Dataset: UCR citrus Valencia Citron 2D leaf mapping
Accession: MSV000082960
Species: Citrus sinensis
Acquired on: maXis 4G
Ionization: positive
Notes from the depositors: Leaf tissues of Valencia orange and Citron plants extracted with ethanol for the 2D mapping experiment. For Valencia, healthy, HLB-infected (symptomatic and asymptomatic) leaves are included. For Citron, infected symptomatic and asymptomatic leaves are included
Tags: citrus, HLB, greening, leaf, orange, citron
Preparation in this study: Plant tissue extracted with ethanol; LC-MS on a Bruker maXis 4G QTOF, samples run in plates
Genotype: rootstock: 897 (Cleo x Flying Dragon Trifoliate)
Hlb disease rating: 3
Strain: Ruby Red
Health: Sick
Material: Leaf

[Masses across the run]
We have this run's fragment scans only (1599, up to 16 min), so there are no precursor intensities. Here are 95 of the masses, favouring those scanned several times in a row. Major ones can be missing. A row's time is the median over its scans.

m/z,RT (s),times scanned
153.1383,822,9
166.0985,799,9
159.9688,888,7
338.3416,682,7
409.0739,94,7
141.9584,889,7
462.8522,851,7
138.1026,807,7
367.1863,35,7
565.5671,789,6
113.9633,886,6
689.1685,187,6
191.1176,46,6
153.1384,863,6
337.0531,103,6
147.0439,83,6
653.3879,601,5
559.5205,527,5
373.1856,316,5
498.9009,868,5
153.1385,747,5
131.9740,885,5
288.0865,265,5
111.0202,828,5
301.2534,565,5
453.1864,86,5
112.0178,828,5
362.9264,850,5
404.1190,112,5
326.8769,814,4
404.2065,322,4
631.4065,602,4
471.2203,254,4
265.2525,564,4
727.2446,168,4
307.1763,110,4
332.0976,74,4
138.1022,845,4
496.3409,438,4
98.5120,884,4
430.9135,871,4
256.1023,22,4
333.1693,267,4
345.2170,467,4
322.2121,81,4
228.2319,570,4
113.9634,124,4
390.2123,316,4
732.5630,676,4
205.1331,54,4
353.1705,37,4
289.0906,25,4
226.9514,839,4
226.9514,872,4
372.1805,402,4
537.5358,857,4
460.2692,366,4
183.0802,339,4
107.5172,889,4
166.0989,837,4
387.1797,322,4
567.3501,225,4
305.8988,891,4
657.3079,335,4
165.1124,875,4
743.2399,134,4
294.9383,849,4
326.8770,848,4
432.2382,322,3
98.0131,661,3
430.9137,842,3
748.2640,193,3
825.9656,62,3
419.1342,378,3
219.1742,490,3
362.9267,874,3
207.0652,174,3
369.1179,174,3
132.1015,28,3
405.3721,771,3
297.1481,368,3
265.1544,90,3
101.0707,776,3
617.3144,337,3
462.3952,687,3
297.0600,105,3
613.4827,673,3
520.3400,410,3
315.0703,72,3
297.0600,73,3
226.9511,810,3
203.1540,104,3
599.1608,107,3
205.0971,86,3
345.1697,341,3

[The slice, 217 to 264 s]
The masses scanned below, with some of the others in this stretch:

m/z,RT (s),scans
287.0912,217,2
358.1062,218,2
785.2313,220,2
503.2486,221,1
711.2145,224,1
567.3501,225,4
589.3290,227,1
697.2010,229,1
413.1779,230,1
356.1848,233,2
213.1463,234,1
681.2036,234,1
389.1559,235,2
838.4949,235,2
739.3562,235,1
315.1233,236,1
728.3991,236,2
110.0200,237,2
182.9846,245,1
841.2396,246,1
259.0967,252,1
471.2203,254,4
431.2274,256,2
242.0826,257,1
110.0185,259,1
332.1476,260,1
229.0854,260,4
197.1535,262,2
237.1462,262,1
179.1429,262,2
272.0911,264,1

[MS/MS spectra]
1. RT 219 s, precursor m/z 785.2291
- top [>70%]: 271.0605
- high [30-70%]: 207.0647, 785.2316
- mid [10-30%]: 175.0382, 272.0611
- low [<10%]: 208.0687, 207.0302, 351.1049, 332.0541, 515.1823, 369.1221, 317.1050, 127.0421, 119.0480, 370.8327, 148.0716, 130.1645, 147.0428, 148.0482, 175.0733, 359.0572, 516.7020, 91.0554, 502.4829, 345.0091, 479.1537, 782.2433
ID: C38H41O18+; most likely C38H40O18 as [M+H]+. No structure assigned. Class: Flavonoids.
Ranked candidates for C38H40O18 [M+H]+:
0.12 COc1cc(C=CC(=O)OC2C(Oc3cc(O)c4c(=O)cc(-c5ccc(O)cc5)oc4c3)OC(COC3OC(C)C(O)C(O)C3O)C(O)C2O)cc(OC)c1O (in silico)
0.10 COc1cc(C=CC(=O)OCC2OC(Oc3cc(O)c4c(=O)cc(-c5ccc(O)cc5)oc4c3)C(OC3OC(C)C(O)C(O)C3O)C(O)C2O)cc(OC)c1O (in silico)
0.78 other
Assigned peaks:
785.2316: precursor
271.0605: C15H11O5+
207.0647: C11H11O4+
175.0382: C10H7O3+

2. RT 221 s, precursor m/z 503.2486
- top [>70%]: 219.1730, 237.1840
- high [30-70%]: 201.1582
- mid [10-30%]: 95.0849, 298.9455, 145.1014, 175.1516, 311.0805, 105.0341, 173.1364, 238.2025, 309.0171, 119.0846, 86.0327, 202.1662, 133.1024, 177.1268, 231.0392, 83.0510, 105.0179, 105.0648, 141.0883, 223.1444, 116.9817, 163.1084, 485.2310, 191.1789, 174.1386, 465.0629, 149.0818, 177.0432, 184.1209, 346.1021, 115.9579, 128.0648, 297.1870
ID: Ion formula C24H39O11+; adduct and structure open.

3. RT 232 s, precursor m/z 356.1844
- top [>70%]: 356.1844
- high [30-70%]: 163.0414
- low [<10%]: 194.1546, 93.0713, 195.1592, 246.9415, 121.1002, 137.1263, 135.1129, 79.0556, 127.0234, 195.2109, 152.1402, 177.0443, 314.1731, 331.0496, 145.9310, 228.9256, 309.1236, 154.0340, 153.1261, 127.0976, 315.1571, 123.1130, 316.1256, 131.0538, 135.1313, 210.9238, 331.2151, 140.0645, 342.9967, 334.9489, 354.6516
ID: Best ion formula, uncertain: C21H26NO4+. This scan alone may not settle the call.

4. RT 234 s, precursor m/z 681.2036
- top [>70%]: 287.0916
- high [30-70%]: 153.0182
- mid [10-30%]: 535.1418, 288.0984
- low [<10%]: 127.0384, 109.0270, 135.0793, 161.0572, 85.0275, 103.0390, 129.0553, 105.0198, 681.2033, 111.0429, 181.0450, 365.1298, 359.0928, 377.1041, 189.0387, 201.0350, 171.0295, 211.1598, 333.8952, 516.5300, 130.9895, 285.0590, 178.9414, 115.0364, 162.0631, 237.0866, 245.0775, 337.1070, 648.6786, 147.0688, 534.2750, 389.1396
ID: C31H37O17+; most likely C31H36O17 as [M+H]+. No structure assigned. Class: Flavonoids.
Ranked candidates for C31H36O17 [M+H]+:
0.14 COc1ccc(C2CC(=O)c3c(O)cc(OC4OC(COC(=O)CC(=O)O)C(O)C(O)C4OC4OC(C)C(O)C(O)C4O)cc3O2)cc1 (in silico)
0.86 other
Assigned peaks:
681.2033: precursor
535.1418: C25H27O13+
365.1298: C11H25O13+
288.0984: C16H16O5+•
287.0916: C16H15O5+
153.0182: C7H5O4+
135.0793: C9H11O+
129.0553: C6H9O3+
127.0384: C6H7O3+
103.0390: C4H7O3+
85.0275: C4H5O2+

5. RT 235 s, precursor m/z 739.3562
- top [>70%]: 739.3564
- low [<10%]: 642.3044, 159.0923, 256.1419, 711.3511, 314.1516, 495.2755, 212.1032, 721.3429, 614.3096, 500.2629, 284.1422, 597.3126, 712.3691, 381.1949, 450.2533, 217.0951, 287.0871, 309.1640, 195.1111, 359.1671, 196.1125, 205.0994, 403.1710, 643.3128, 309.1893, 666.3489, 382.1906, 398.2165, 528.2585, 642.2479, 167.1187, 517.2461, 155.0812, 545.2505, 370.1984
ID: Best ion formula, uncertain: C39H47N8O7+.
Assigned peaks:
739.3564: precursor
721.3429: C39H45N8O6+ loss of H2O
597.3126: C29H41N8O6+
495.2755: C31H35N4O2+
450.2533: C30H32N3O+
403.1710: C18H23N6O5+
382.1906: C25H24N3O+
381.1949: C26H25N2O+
370.1984: C18H24N7O2+
359.1671: C13H23N6O6+
287.0871: C11H15N2O7+
284.1422: C21H18N+
217.0951: C8H9N8+
212.1032: C9H14N3O3+
196.1125: C14H14N+
195.1111: C8H13N5O+•
159.0923: C10H11N2+
155.0812: C7H11N2O2+

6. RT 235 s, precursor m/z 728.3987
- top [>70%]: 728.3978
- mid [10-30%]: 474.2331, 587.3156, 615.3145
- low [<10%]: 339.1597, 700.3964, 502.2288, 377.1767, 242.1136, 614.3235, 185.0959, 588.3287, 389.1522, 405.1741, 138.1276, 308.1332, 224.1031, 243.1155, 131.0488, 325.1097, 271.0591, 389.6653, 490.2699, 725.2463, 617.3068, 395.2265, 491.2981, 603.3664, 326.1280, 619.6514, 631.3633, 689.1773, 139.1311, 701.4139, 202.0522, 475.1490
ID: Best ion formula, uncertain: C36H54N7O9+. Class: Carboxylic acids and derivatives.
Ranked candidates for C36H53N7O9 [M+H]+:
0.14 CC(C)CC1NC(=O)C(Cc2ccc(O)cc2)NC(=O)CNC(=O)C(CO)NC(=O)C2CCCN2C(=O)C2CCCN2C(=O)C(CC(C)C)NC1=O
0.03 Citrusin III, CC(C)CC1NC(=O)C2CCCN2C(=O)C(CO)NC(=O)CNC(=O)C(Cc2ccc(O)cc2)NC(=O)C2CCCN2C(=O)C(CC(C)C)NC1=O
0.83 other
Assigned peaks:
728.3978: precursor
617.3068: C33H41N6O6+
603.3664: C34H47N6O4+
587.3156: C29H43N6O7+
502.2288: C24H32N5O7+
490.2699: C29H36N3O4+
474.2331: C23H32N5O6+
395.2265: C18H35O9+
389.1522: C28H21O2+
326.1280: C21H16N3O+
325.1097: C8H17N6O8+
308.1332: C12H22NO8+
271.0591: C15H11O5+
243.1155: C19H15+
224.1031: C10H14N3O3+
185.0959: C13H13O+
138.1276: C9H16N+
131.0488: C9H7O+

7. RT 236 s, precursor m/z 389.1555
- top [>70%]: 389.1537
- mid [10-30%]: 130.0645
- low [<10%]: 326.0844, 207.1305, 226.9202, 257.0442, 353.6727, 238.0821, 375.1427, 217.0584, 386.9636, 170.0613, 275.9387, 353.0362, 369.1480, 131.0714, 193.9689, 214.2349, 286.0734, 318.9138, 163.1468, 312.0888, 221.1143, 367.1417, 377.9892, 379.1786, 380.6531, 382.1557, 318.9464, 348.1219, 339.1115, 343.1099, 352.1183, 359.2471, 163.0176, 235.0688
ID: Losses from the precursor: HF to 369.1480. Low-mass fragments fit 130.0645 C9H8N+. Possible markers: 130.0645 (indole methylene).

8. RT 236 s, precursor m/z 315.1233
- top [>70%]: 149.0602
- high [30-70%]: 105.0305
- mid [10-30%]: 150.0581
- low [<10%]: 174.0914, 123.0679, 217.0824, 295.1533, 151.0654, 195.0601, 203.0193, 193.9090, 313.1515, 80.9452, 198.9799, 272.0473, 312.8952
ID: Likely Diethylene glycol dibenzoate, O=C(OCCOCCOC(=O)c1ccccc1)c1ccccc1 or a close isomer (C18H18O5, [M+H]+). This scan alone may not settle the call.
Ranked candidates for C18H18O5 [M+H]+:
0.38 Diethylene glycol dibenzoate, O=C(OCCOCCOC(=O)c1ccccc1)c1ccccc1
0.62 other
Assigned peaks:
149.0602: C9H9O2+

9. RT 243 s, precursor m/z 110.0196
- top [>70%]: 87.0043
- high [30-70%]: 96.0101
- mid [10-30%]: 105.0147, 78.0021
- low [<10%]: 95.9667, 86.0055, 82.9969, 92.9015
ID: Likely inorganic or metal-containing ion. This scan alone may not settle the call.

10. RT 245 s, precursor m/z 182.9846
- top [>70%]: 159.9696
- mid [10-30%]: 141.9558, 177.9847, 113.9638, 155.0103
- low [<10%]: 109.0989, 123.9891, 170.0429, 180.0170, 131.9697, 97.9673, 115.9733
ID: Likely inorganic or metal-containing ion.

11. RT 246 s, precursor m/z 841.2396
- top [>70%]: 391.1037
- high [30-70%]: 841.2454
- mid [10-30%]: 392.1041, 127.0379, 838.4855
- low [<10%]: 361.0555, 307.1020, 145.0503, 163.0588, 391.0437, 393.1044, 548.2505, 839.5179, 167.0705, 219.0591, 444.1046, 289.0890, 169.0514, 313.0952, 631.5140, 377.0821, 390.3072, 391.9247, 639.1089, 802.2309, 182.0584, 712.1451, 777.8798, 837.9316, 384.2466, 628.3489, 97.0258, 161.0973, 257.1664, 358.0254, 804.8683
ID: Best ion formula, uncertain: C37H45O22+.

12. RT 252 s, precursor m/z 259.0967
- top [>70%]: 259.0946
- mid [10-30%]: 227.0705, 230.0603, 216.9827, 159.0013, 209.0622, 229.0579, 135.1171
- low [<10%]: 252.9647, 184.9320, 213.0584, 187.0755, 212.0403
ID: Best ion formula, uncertain: C15H15O4+.

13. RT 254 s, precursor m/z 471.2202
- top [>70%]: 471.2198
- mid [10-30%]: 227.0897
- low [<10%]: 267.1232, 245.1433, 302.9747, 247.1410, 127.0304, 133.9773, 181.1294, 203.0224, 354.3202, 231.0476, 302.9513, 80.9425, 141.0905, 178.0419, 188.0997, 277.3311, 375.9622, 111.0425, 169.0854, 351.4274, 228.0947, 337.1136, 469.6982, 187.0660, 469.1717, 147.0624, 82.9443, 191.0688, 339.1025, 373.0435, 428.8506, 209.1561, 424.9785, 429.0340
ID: Best ion formula, uncertain: C21H36NaO10+.

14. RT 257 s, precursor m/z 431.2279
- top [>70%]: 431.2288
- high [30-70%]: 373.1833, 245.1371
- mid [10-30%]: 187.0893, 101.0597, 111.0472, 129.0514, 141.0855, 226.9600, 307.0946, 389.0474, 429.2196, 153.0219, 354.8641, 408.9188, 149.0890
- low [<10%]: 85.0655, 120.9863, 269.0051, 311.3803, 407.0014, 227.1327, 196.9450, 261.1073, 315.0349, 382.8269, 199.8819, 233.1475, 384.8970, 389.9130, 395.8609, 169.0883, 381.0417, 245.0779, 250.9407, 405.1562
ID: Best ion formula, uncertain: C21H35O9+. This scan alone may not settle the call.

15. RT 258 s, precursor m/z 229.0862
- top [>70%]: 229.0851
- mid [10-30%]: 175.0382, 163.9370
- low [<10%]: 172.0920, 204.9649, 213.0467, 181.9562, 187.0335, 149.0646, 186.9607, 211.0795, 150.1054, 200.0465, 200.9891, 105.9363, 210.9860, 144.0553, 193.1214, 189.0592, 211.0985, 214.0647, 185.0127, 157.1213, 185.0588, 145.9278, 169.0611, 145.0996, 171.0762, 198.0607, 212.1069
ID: Best ion formula, uncertain: C14H13O3+.

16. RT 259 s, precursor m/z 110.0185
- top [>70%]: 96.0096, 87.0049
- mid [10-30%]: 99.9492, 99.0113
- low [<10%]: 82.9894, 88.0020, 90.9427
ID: Likely inorganic or metal-containing ion.

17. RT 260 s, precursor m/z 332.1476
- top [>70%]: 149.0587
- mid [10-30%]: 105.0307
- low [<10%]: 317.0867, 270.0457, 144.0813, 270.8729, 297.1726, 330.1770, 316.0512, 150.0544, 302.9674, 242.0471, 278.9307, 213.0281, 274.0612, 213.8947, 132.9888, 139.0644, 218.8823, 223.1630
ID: Best ion formula, uncertain: C18H22NO5+. This scan alone may not settle the call.
Assigned peaks:
150.0544: C8H8NO2+
149.0587: C9H9O2+
144.0813: C10H10N+

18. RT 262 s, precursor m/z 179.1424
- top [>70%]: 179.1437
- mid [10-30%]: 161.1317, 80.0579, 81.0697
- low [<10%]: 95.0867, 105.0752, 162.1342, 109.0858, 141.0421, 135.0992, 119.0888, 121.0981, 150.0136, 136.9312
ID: Ion formula C12H19O+; adduct and structure open. This scan alone may not settle the call.

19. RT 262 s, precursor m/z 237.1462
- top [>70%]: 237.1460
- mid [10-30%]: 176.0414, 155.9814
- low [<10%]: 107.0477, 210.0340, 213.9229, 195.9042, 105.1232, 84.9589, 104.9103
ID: Ion formula C12H22NaO3+; adduct and structure open. Another ion of the same compound would help confirm this.

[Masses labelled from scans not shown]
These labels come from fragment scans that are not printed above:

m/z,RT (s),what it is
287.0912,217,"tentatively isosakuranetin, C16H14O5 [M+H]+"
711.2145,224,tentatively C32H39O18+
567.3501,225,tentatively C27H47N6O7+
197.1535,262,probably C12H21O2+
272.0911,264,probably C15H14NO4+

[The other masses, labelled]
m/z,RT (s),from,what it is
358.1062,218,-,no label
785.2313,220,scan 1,probably C38H40O18 [M+H]+
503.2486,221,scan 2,probably C24H39O11+
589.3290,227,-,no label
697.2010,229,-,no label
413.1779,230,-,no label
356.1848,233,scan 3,tentatively C21H26NO4+
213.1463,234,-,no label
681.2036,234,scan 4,probably C31H36O17 [M+H]+
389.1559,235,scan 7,no label
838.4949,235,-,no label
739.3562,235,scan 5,tentatively C39H47N8O7+
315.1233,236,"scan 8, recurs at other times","likely Diethylene glycol dibenzoate or an isomer, C18H18O5 [M+H]+, usually a lab contaminant (perhaps background, or a peak's tail)"
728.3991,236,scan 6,tentatively C36H54N7O9+
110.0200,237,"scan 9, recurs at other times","probably an inorganic or metal-containing ion (perhaps background, or a peak's tail)"
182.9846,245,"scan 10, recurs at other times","probably an inorganic or metal-containing ion (perhaps background, or a peak's tail)"
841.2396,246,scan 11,tentatively C37H45O22+
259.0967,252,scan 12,tentatively C15H15O4+
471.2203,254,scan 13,tentatively C21H36NaO10+
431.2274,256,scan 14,tentatively C21H35O9+
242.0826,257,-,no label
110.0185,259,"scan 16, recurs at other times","probably an inorganic or metal-containing ion (perhaps background, or a peak's tail)"
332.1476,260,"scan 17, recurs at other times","tentatively C18H22NO5+ (perhaps background, or a peak's tail)"
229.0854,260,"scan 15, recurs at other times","tentatively C14H13O3+ (perhaps background, or a peak's tail)"
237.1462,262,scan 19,probably C12H22NaO3+
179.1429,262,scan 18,probably C12H19O+